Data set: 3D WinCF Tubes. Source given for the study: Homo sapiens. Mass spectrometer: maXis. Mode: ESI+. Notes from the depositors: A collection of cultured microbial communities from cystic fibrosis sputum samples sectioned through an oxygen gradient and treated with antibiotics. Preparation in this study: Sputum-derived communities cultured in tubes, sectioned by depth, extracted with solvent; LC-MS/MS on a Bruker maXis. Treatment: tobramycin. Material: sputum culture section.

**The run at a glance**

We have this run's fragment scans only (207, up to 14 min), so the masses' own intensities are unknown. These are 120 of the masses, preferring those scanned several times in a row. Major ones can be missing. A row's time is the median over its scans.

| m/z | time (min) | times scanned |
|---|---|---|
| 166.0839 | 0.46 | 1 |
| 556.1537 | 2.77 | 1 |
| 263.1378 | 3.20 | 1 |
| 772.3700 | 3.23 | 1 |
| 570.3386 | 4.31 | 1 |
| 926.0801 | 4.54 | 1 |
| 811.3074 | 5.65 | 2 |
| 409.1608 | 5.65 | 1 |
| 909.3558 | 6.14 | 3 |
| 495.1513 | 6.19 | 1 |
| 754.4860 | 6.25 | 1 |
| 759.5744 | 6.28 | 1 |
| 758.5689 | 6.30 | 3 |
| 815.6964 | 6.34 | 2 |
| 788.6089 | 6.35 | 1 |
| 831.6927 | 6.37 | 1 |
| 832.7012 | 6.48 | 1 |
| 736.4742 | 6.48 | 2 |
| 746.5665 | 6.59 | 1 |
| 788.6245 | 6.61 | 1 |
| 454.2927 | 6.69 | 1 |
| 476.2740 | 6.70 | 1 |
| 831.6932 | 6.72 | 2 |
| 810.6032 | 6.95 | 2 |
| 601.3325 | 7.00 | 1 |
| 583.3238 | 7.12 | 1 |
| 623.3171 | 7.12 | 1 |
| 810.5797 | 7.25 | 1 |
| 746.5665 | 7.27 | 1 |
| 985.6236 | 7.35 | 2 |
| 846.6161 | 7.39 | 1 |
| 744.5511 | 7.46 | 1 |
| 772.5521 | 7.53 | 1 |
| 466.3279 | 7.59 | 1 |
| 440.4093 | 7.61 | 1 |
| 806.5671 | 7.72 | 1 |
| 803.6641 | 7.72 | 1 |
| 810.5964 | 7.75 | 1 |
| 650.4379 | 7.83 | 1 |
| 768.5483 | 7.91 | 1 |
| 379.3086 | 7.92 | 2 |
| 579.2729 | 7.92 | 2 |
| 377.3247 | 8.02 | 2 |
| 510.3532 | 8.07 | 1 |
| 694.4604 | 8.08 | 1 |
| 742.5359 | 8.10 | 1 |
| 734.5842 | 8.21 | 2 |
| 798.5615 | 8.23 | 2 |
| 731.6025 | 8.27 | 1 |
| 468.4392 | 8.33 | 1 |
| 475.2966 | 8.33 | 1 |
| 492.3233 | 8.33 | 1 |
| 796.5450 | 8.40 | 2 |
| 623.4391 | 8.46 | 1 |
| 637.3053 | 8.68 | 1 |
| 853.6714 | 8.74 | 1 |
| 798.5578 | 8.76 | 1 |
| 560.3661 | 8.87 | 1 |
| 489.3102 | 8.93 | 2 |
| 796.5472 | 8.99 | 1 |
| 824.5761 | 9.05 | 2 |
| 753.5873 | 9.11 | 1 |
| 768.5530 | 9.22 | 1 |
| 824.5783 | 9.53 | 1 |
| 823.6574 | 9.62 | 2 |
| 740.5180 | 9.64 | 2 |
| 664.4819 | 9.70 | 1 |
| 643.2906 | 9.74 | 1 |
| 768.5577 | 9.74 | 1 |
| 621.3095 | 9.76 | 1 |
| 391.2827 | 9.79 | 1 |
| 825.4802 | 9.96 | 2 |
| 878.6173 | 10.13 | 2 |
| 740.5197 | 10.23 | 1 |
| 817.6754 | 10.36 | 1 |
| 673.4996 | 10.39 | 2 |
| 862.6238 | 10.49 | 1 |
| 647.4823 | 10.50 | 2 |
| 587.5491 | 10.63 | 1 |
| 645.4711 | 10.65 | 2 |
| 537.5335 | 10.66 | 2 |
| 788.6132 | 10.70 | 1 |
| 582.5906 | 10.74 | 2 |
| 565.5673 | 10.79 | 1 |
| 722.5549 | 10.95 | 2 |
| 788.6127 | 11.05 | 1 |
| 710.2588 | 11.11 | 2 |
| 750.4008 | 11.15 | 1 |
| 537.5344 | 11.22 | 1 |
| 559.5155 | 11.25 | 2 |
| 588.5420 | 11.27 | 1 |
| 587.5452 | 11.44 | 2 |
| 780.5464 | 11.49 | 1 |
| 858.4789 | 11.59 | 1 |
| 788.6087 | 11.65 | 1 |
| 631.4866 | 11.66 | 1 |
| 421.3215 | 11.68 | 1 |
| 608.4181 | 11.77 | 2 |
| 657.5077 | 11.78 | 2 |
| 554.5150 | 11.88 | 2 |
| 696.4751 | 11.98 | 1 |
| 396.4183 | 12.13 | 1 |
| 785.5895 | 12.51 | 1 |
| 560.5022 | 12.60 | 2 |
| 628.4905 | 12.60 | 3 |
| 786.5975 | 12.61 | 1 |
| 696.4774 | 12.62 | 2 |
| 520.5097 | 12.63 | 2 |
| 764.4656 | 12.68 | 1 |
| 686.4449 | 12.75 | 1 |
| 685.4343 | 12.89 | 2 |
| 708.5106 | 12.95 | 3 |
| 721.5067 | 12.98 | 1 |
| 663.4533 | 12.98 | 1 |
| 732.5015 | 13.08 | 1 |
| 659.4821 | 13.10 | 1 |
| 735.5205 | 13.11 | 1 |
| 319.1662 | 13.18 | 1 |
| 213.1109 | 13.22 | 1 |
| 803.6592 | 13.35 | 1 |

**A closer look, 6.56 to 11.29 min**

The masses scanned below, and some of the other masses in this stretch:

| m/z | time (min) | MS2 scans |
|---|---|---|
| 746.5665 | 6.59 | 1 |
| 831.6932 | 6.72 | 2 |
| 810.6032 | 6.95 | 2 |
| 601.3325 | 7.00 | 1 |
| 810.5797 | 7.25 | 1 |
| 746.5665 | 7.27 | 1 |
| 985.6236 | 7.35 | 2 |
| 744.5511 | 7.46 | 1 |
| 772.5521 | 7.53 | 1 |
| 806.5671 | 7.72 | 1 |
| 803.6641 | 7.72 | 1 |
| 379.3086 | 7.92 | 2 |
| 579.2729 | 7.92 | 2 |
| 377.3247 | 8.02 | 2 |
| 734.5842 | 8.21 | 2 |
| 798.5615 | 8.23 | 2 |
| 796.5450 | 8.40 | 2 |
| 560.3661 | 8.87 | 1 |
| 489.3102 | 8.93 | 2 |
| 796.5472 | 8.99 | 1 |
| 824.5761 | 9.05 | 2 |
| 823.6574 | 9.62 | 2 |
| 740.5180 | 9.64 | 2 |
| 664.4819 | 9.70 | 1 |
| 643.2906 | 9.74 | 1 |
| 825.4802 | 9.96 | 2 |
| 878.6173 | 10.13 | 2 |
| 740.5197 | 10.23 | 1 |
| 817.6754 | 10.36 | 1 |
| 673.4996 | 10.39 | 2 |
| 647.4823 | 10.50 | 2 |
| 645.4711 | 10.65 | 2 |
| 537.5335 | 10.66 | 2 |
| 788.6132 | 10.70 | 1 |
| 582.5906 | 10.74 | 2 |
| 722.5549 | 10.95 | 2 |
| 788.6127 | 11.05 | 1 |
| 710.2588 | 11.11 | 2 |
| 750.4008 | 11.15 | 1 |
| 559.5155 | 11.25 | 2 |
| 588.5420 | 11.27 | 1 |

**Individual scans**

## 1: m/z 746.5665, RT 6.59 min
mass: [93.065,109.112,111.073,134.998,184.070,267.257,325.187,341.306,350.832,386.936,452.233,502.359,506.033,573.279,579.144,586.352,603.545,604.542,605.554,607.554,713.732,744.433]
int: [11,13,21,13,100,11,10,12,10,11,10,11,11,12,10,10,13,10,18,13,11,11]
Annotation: Tentative composition C41H81NO8P+.

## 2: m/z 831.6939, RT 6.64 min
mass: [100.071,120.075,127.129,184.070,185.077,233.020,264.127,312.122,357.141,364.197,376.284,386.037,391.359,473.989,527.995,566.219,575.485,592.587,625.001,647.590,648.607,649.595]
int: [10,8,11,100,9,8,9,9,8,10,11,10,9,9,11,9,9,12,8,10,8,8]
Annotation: Tentative composition C47H96N2O7P+.

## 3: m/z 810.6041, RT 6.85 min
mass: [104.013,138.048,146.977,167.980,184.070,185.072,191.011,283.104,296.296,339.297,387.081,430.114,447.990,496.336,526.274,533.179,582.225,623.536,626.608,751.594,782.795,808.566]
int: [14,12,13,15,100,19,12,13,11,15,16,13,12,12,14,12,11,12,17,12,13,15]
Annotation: Tentative composition C46H85NO8P+.

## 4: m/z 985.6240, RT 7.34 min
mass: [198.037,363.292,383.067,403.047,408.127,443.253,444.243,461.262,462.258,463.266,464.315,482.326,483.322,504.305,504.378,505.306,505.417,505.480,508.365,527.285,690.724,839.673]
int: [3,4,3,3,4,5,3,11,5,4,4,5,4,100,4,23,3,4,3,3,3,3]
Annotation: Tentative composition C46H96N2NaO14P2+.

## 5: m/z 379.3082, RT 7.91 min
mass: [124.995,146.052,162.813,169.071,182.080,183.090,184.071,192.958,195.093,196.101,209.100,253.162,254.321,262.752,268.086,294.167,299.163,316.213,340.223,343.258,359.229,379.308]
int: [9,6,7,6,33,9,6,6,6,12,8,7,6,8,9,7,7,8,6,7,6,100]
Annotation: Tentative composition C24H40N2Na+. This scan alone may not settle the call.

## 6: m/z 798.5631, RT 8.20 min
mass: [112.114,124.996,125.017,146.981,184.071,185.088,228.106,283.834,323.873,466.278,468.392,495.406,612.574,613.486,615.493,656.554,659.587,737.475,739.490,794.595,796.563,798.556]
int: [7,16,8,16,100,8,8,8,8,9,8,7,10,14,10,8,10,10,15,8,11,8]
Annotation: Ion C44H81NO9P+, likely [M+H]+ of C44H80NO9P; structure open. Class: Glycerophospholipids.
Peak assignments: m/z 739.490 C41H72O9P+ (loss of C3H9N) | m/z 798.556 precursor

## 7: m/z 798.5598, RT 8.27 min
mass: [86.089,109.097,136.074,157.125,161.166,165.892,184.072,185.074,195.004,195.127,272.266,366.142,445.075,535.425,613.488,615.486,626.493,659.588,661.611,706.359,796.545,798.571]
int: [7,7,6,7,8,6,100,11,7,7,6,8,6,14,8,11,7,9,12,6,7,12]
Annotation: Tentative composition C44H81NO9P+.
Peak assignments: m/z 136.074 C8H10NO+ | m/z 195.004 C5H8O6P+ | m/z 535.425 C33H60O3P+ | m/z 661.611 C43H81O4+ | m/z 798.571 precursor

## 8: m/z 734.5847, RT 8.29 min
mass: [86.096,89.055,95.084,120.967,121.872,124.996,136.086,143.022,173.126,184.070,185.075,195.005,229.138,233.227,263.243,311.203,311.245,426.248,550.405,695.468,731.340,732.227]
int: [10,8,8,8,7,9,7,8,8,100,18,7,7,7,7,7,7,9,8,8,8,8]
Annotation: Tentative composition C40H82N2O7P+. The selected precursor is its M+1 isotope peak.

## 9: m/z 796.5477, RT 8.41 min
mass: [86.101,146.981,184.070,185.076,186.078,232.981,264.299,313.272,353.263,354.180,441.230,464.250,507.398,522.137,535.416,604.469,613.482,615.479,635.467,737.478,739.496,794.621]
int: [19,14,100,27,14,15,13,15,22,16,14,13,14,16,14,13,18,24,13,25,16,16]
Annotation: Tentative composition C44H79NO9P+.

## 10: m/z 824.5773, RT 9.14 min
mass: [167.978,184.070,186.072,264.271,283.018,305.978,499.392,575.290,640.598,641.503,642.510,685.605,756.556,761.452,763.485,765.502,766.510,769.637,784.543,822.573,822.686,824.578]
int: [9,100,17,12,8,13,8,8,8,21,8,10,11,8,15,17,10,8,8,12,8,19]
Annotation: Tentative composition C46H83NO9P+.

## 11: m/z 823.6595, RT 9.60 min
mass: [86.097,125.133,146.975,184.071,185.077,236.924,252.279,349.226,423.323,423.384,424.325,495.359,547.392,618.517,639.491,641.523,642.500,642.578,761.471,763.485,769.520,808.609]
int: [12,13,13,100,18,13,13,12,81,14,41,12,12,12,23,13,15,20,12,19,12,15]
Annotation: By mass alone: 125.133 C9H17+, 86.097 C5H12N+. No confident formula. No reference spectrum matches.

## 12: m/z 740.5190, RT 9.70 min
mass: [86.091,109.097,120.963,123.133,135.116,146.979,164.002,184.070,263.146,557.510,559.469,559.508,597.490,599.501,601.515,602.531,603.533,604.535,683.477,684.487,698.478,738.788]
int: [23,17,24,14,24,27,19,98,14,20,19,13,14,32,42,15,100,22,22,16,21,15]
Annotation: Tentative composition C41H75NO8P+.

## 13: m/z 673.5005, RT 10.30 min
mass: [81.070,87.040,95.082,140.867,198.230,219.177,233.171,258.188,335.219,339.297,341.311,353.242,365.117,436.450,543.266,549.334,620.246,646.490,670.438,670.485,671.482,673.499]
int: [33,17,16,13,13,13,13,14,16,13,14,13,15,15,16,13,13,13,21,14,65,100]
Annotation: Tentative composition C39H70NaO7+. This ion alone may not settle the call.

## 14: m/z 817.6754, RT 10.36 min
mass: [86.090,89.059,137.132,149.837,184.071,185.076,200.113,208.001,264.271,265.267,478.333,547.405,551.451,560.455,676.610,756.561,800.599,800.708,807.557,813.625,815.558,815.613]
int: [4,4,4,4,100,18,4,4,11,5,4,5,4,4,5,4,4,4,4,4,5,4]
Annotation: Tentatively the lipid PC O-38:2 (C46H90NO7P, [M+NH4]+). This scan alone may not settle the call.
Peak assignments: m/z 137.132 C10H17+

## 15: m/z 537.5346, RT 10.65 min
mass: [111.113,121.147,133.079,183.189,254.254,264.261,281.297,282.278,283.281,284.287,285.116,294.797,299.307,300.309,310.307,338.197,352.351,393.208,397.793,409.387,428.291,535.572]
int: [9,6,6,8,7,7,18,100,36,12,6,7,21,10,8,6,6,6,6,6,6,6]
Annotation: Ion C34H69N2O2+, likely [M+H]+ of C34H68N2O2; structure open.
Peak assignments: m/z 281.297 C18H37N2+ | m/z 282.278 C18H36NO+ | m/z 299.307 C18H39N2O+ | m/z 310.307 C20H40NO+
Chance of each structure for C34H68N2O2 [M+H]+: N-[2-(hexadecanoylamino)ethyl]hexadecanamide, CCCCCCCCCCCCCCCC(=O)NCCNC(=O)CCCCCCCCCCCCCCC (20%) | 2-hexyl-N-[2-(2-hexyldecanoylamino)ethyl]decanamide, CCCCCCCCC(CCCCCC)C(=O)NCCNC(=O)C(CCCCCC)CCCCCCCC (4%) | something else (76%)

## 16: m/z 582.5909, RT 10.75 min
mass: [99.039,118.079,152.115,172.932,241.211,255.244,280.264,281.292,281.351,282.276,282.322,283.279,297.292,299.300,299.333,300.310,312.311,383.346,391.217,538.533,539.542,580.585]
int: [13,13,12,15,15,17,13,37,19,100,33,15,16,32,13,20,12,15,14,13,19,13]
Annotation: Ion formula C36H76N3O2+; adduct and structure open. This ion alone may not settle the call.

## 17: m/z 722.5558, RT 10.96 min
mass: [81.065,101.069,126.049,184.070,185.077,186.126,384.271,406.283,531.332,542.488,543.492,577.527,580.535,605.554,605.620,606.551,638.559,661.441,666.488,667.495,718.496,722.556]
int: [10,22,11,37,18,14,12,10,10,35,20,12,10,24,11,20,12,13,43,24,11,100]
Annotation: Mass differences fit C4H8 to 666.488, C6H12O6 to 542.488. By mass alone: 101.069 C4H9N2O+. No confident formula. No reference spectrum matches.

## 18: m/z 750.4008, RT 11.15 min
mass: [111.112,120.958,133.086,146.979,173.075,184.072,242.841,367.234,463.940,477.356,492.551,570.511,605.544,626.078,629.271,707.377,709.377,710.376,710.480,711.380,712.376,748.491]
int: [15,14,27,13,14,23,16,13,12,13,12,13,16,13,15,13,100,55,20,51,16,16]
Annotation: Ranked ion formulas (unconfirmed): C46H56NO8+ 0.18. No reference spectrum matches.

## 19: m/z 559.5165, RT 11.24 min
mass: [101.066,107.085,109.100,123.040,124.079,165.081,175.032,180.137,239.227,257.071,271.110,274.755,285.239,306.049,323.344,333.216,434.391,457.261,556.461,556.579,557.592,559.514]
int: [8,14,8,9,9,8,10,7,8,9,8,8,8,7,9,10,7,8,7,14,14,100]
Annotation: Tentative composition C34H68N2NaO2+. This ion alone may not settle the call.

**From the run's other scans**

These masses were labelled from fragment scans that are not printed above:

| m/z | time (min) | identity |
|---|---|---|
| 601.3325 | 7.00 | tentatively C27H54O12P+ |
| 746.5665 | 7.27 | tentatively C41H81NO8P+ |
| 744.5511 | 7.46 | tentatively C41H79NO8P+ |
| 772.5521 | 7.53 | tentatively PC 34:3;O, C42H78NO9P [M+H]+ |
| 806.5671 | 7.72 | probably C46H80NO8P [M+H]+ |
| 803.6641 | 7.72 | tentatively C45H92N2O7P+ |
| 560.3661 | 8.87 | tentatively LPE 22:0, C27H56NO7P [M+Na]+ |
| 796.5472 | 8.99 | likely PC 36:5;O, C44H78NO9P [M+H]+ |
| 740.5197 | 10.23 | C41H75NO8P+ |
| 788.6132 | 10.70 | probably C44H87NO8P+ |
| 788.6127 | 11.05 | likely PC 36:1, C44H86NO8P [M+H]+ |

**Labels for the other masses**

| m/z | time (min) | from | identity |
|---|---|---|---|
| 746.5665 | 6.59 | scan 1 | tentatively C41H81NO8P+ |
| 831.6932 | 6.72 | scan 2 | tentatively C47H96N2O7P+ |
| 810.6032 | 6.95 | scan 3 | tentatively C46H85NO8P+ |
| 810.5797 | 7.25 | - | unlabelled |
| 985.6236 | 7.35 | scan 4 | tentatively C46H96N2NaO14P2+ |
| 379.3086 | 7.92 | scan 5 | tentatively C24H40N2Na+ |
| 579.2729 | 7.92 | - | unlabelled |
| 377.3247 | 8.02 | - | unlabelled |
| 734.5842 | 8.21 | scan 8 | perhaps an isotope peak of C40H82N2O7P+ |
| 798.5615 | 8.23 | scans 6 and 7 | probably C44H80NO9P [M+H]+ |
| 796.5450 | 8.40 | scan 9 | tentatively C44H79NO9P+ |
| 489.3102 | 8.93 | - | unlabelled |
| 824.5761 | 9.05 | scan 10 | tentatively C46H83NO9P+ |
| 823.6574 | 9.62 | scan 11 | unlabelled |
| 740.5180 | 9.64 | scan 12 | tentatively C41H75NO8P+ |
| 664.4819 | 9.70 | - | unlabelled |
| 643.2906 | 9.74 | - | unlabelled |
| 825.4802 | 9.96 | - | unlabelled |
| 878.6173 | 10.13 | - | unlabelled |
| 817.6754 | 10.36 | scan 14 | tentatively PC O-38:2, C46H90NO7P [M+NH4]+ |
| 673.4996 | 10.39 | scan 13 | tentatively C39H70NaO7+ |
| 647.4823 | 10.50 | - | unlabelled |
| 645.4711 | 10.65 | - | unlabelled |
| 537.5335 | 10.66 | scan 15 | probably C34H68N2O2 [M+H]+ |
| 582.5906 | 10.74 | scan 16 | probably C36H76N3O2+ |
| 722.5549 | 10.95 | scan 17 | unlabelled |
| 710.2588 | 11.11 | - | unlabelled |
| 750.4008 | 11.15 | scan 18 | unlabelled |
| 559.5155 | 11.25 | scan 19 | tentatively C34H68N2NaO2+ |
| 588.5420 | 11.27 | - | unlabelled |